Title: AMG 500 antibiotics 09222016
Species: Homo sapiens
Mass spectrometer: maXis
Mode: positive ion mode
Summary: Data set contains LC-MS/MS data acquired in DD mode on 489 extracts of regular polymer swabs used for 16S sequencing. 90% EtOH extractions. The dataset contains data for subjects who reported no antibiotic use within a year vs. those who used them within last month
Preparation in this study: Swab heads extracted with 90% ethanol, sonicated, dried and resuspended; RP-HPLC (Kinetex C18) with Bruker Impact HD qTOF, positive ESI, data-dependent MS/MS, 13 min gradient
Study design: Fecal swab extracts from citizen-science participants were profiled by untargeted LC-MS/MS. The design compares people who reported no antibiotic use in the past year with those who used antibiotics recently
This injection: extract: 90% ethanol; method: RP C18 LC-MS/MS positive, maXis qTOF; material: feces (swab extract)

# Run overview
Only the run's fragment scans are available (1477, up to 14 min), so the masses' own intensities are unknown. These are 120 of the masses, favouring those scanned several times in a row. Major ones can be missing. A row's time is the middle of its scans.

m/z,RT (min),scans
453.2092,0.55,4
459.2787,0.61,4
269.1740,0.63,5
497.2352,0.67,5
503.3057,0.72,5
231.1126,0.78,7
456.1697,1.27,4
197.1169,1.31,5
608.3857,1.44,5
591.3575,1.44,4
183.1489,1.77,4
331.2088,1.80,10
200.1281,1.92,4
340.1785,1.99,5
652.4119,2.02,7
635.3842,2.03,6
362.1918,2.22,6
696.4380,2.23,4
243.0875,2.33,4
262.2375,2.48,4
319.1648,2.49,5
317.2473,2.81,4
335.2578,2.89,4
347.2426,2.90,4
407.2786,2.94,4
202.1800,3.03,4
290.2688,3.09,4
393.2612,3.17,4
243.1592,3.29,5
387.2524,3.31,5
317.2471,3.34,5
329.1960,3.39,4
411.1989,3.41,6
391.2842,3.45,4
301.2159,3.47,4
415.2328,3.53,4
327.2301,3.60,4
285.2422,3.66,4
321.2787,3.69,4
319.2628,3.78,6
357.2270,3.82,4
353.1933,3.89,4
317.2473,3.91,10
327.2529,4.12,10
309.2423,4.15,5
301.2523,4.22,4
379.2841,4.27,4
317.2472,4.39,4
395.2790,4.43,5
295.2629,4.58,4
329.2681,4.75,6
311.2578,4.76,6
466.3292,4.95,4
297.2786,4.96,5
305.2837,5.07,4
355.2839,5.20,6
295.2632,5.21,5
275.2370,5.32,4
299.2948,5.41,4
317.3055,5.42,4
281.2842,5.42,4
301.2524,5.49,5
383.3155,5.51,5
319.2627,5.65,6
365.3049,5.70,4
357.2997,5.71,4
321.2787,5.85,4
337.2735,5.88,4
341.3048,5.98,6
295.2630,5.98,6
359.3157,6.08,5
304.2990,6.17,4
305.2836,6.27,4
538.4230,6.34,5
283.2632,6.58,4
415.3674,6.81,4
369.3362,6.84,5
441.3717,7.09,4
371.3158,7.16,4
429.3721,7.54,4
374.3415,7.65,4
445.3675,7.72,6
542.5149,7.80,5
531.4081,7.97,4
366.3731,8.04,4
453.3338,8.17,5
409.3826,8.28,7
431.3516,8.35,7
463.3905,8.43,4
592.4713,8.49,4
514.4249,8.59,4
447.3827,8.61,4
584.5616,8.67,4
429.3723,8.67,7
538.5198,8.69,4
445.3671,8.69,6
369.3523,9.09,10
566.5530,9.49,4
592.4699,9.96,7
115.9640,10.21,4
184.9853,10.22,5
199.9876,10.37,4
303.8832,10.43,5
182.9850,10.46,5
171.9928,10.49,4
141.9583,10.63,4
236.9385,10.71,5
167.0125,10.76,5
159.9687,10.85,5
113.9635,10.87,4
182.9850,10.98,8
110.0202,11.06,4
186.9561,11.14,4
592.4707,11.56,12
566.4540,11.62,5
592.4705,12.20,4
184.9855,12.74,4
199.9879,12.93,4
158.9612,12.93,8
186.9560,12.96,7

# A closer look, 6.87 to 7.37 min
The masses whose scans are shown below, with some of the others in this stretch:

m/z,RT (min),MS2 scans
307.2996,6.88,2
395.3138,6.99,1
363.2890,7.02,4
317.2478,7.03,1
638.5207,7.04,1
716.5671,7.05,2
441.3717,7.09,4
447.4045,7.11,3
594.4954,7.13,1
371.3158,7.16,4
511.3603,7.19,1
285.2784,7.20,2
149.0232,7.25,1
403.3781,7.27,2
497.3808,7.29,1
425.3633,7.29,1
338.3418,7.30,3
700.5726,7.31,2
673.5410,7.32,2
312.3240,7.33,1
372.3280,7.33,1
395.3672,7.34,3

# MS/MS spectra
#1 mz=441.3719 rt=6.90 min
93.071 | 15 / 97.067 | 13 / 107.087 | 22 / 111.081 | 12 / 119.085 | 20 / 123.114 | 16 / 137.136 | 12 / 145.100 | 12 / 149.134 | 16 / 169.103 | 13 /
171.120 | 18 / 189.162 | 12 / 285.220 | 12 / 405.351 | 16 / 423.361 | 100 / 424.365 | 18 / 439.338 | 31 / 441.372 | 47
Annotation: Ion formula C30H49O2+; adduct and structure open.

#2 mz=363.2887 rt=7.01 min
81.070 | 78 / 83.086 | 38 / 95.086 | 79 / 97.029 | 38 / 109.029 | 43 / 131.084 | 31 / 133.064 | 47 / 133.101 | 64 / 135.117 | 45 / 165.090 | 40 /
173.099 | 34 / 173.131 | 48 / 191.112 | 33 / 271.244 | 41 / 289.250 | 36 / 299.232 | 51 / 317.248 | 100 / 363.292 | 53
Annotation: Tentative formulas, best first: C23H39O3+ 0.91. Under C23H39O3+: fragment formulas: 317.248 C21H33O2+, 165.090 C10H13O2+, 135.117 C10H15+, 133.101 C10H13+, 133.064 C9H9O+, 109.029 C6H5O2+, 97.029 C5H5O2+, 95.086 C7H11+, 83.086 C6H11+, 81.070 C6H9+.

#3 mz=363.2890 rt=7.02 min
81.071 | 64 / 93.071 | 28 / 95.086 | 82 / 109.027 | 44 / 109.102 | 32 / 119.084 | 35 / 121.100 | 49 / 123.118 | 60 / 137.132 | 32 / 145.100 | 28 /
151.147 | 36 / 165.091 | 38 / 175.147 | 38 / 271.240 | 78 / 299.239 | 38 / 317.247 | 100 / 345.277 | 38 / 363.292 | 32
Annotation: Ion formula C23H39O3+; adduct and structure open.
Fragment ions:
  95.086 C7H11+
  109.027 C6H5O2+
  119.084 C9H11+
  121.100 C9H13+
  137.132 C10H17+
  151.147 C11H19+
  165.091 C10H13O2+
  175.147 C13H19+
  271.240 C20H31+
  317.247 C21H33O2+
  345.277 C23H37O2+
  363.292 precursor

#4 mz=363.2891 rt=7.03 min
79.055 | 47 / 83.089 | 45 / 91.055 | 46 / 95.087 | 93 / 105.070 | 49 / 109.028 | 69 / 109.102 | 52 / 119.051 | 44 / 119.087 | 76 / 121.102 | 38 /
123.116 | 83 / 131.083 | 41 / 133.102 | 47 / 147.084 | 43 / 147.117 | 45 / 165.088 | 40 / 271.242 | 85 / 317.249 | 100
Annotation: Best ion formula, uncertain: C23H39O3+.

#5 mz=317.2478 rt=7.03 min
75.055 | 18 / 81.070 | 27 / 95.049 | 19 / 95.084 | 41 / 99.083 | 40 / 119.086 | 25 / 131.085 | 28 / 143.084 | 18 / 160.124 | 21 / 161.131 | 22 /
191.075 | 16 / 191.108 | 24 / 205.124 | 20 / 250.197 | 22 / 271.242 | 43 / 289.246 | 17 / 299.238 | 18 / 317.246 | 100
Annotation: Ion formula C21H33O2+; adduct and structure open.

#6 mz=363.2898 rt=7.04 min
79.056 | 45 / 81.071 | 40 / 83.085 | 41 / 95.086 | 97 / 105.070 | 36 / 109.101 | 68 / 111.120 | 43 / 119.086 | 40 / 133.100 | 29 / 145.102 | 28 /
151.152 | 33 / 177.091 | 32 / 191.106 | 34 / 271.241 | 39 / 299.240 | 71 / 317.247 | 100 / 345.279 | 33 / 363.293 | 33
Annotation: Ion formula C23H39O3+; adduct and structure open.
Fragment ions:
  81.071 C6H9+
  83.085 C6H11+
  95.086 C7H11+
  105.070 C8H9+
  109.101 C8H13+
  119.086 C9H11+
  145.102 C11H13+
  177.091 C11H13O2+
  191.106 C12H15O2+
  271.241 C20H31+
  317.247 C21H33O2+
  345.279 C23H37O2+

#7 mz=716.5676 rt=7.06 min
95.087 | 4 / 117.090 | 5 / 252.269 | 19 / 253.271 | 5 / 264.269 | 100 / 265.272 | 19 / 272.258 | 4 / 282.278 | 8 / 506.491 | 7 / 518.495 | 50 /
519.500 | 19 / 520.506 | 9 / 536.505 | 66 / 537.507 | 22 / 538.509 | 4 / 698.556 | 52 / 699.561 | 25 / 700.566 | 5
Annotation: Likely formula C40H77NO9 ([M+H]+, ion C40H78NO9+).
Fragment ions:
  117.090 C6H13O2+
  252.269 C17H34N+
  264.269 C18H34N+
  272.258 C16H34NO2+
  282.278 C18H36NO+
  506.491 C33H64NO2+
  518.495 C34H64NO2+
  536.505 C34H66NO3+
  698.556 C40H76NO8+

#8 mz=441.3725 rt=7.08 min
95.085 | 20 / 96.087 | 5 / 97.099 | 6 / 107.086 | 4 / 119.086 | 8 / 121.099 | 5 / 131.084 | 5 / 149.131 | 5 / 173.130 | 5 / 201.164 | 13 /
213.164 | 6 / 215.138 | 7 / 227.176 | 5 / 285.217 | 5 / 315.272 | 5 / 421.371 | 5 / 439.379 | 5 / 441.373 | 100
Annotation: Ion formula C30H49O2+; adduct and structure open.

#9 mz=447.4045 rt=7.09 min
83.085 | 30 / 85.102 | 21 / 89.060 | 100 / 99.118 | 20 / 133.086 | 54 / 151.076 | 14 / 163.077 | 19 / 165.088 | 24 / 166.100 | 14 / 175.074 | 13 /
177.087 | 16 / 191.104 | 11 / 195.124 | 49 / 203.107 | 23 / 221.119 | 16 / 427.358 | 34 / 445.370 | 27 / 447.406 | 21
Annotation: Ion formula C26H55O5+; adduct and structure open. A better scan would help confirm this.

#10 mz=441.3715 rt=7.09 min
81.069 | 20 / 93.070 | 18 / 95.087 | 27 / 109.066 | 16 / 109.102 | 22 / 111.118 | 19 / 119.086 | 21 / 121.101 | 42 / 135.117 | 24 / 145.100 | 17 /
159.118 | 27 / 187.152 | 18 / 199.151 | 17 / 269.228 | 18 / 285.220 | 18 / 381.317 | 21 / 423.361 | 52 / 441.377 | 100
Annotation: Precursor loses H2O to 423.361. Fragments with one fitting formula: 135.117 C10H15+, 121.101 C9H13+, 93.070 C7H9+.

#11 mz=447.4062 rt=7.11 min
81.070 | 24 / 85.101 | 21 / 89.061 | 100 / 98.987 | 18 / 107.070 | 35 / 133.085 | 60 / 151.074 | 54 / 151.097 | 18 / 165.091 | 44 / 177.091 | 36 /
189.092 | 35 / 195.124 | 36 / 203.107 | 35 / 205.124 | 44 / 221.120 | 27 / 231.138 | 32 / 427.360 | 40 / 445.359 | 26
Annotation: Best ion formula, uncertain: C26H55O5+. A better scan would help confirm this.

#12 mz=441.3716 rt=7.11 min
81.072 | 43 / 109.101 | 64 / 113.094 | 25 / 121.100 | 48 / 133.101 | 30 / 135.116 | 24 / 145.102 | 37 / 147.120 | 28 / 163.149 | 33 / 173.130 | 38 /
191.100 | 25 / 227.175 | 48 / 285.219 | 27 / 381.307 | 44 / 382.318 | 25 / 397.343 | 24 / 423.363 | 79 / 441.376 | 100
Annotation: Tentative formulas, best first: C30H49O2+ 0.88. Under C30H49O2+: fragments: 423.363 C30H47O+, 145.102 C11H13+, 133.101 C10H13+, 121.100 C9H13+, 109.101 C8H13+.

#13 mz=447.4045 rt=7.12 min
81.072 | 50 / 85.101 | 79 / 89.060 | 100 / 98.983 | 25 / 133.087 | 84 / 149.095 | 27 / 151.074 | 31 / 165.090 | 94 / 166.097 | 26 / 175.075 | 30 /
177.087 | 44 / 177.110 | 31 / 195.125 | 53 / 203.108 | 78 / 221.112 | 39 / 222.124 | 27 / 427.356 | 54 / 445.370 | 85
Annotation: Best ion formula, uncertain: C26H55O5+. A better scan would help confirm this. Some main peaks are unassigned, so the spectrum may be mixed.

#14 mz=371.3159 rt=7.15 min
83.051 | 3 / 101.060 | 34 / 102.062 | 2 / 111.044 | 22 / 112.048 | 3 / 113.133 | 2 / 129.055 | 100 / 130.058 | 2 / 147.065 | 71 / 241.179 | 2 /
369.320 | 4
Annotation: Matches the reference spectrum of Di(2-ethylhexyl) adipate. Formula C22H42O4, ion [M+H]+, structure CCCCC(CC)COC(=O)CCCCC(=O)OCC(CC)CCCC.
Fragment ions:
  101.060 C5H9O2+
  111.044 C6H7O2+
  129.055 C6H9O3+
  147.065 C6H11O4+
  241.179 C14H25O3+ from *C(=O)CCCCC(=O)OCC(CC)CCCC

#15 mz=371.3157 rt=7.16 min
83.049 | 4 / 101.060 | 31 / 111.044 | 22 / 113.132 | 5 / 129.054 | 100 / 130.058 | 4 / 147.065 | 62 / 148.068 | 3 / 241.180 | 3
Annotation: Neutral formula C22H42O4 ([M+H]+); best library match Di(2-ethylhexyl) adipate, SMILES CCCCC(CC)COC(=O)CCCCC(=O)OCC(CC)CCCC.
Fragment ions:
  101.060 C5H9O2+
  111.044 C6H7O2+
  129.054 C6H9O3+
  147.065 C6H11O4+
  241.180 C14H25O3+ from *C(=O)CCCCC(=O)OCC(CC)CCCC

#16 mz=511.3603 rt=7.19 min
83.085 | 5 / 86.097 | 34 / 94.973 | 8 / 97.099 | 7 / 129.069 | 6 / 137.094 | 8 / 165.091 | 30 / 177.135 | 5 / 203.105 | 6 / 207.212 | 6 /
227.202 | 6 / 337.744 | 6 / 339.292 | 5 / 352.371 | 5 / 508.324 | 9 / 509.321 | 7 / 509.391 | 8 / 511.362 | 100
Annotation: Fragments with one fitting formula: 129.069 C10H9+, 86.097 C5H12N+, 83.085 C6H11+.

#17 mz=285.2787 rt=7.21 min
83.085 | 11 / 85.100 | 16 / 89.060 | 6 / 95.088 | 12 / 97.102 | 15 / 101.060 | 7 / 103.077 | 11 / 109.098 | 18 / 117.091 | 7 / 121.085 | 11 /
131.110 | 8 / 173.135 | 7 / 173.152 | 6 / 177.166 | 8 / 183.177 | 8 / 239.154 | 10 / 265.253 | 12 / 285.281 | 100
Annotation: Fragments with one fitting formula: 117.091 C6H13O2+, 101.060 C5H9O2+, 97.102 C7H13+, 83.085 C6H11+.

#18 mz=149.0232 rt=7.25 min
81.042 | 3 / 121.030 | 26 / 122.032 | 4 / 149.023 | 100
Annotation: Best ion formula, uncertain: C8H5O3+.

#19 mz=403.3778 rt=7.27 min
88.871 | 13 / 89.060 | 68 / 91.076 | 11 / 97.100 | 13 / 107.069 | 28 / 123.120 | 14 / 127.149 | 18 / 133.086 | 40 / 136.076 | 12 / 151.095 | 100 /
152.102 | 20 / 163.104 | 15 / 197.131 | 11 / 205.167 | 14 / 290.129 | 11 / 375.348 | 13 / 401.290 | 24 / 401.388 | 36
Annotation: Likely formula C24H50O4 ([M+H]+, ion C24H51O4+).

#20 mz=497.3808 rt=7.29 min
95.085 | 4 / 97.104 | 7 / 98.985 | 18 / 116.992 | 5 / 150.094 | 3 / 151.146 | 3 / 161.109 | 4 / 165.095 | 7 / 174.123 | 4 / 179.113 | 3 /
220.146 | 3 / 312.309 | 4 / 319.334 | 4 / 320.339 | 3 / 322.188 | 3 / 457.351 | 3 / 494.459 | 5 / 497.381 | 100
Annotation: Fragments with one fitting formula: 174.123 C7H16N3O2+, 95.085 C7H11+.

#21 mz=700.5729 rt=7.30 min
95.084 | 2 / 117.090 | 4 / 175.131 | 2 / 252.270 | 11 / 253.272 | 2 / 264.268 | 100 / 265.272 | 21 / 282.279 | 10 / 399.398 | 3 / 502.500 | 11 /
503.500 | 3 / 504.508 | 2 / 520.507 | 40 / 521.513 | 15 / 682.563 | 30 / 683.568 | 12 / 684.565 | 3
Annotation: Fragments are those of a hexosylceramide. Mass fits HexCer 18:1;O2/16:0, C40H77NO8, as [M+H]+. Double-bond positions are not determined.
Fragment ions:
  117.090 C6H13O2+
  252.270 C17H34N+
  264.268 C18H34N+
  282.279 C18H36NO+
  502.500 C34H64NO+
  520.507 C34H66NO2+
  682.563 C40H76NO7+

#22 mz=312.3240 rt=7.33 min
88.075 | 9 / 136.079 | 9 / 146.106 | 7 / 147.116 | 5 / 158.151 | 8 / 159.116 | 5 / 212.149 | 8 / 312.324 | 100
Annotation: Best ion formula, uncertain: C20H42NO+. A better scan would help confirm this.

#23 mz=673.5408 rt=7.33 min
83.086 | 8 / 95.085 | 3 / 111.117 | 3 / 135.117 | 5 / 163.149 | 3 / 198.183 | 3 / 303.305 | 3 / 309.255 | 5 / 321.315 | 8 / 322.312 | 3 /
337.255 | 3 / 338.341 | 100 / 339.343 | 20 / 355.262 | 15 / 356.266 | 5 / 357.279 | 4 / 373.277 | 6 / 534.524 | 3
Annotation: Ion formula C42H73O6+; adduct and structure open. A better scan would help confirm this. Some main peaks are unassigned, so the spectrum may be mixed.

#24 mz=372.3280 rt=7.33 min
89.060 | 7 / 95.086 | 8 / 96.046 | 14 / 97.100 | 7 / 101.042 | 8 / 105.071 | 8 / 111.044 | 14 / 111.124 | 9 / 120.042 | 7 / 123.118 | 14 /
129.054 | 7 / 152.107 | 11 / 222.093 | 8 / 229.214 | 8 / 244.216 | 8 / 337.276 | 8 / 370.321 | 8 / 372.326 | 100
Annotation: Fragments with one fitting formula: 152.107 C9H14NO+, 111.044 C6H7O2+, 95.086 C7H11+, 89.060 C4H9O2+. Commonly read as 89.060 (polyethylene glycol unit), though other structures fit.

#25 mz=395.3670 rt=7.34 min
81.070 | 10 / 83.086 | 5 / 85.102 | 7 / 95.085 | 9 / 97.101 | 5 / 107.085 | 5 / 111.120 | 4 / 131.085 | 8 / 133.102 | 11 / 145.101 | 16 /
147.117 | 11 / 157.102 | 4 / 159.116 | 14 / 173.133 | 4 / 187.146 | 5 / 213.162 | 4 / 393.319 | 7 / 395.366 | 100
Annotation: Best ion formula, uncertain: C29H47+.
Possible structures (probability):
  Ikshusterol, CCC(CCC(C)C1CCC2C3C(O)C=C4CC(O)CCC4(C)C3CCC12C)C(C)C as [M+H-2H2O]+ 0.19
  Stigmast-4-ene-3,6-diol, CCC(CCC(C)C1CCC2C3CC(O)C4=CC(O)CCC4(C)C3CCC12C)C(C)C as [M+H-2H2O]+ 0.04
  CCC(CCC(C)C1CCC2C3C=CC4=CC=CCC4(C)C3CCC12C)C(C)C as [M+H]+ 0.04
  other 0.73
Fragment ions:
  81.070 C6H9+
  83.086 C6H11+
  85.102 C6H13+
  95.085 C7H11+
  97.101 C7H13+
  107.085 C8H11+
  131.085 C10H11+
  145.101 C11H13+
  147.117 C11H15+
  157.102 C12H13+
  159.116 C12H15+
  173.133 C13H17+
  395.366 precursor

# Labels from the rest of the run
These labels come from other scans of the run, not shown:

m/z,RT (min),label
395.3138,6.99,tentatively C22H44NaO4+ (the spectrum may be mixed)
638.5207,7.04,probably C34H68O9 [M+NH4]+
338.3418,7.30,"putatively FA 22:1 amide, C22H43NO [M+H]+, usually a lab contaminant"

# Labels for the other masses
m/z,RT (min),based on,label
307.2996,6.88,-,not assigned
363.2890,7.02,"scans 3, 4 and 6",C23H39O3+
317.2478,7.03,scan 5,probably C21H33O2+
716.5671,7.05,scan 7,probably C40H77NO9 [M+H]+
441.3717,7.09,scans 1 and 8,probably C30H49O2+
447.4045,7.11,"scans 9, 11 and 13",probably C26H55O5+
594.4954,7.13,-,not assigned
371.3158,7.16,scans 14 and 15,"putatively Di(2-ethylhexyl) adipate, C22H42O4 [M+H]+, usually a lab contaminant"
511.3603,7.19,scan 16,not assigned
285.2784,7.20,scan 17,not assigned
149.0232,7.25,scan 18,tentatively C8H5O3+
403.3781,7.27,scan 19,probably C24H50O4 [M+H]+
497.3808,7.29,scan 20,not assigned
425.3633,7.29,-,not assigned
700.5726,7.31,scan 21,"HexCer 18:1;O2/16:0, C40H77NO8 [M+H]+"
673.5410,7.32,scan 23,probably C42H73O6+ (the spectrum may be mixed)
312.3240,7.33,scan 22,tentatively C20H42NO+
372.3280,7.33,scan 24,not assigned
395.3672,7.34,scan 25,tentatively C29H47+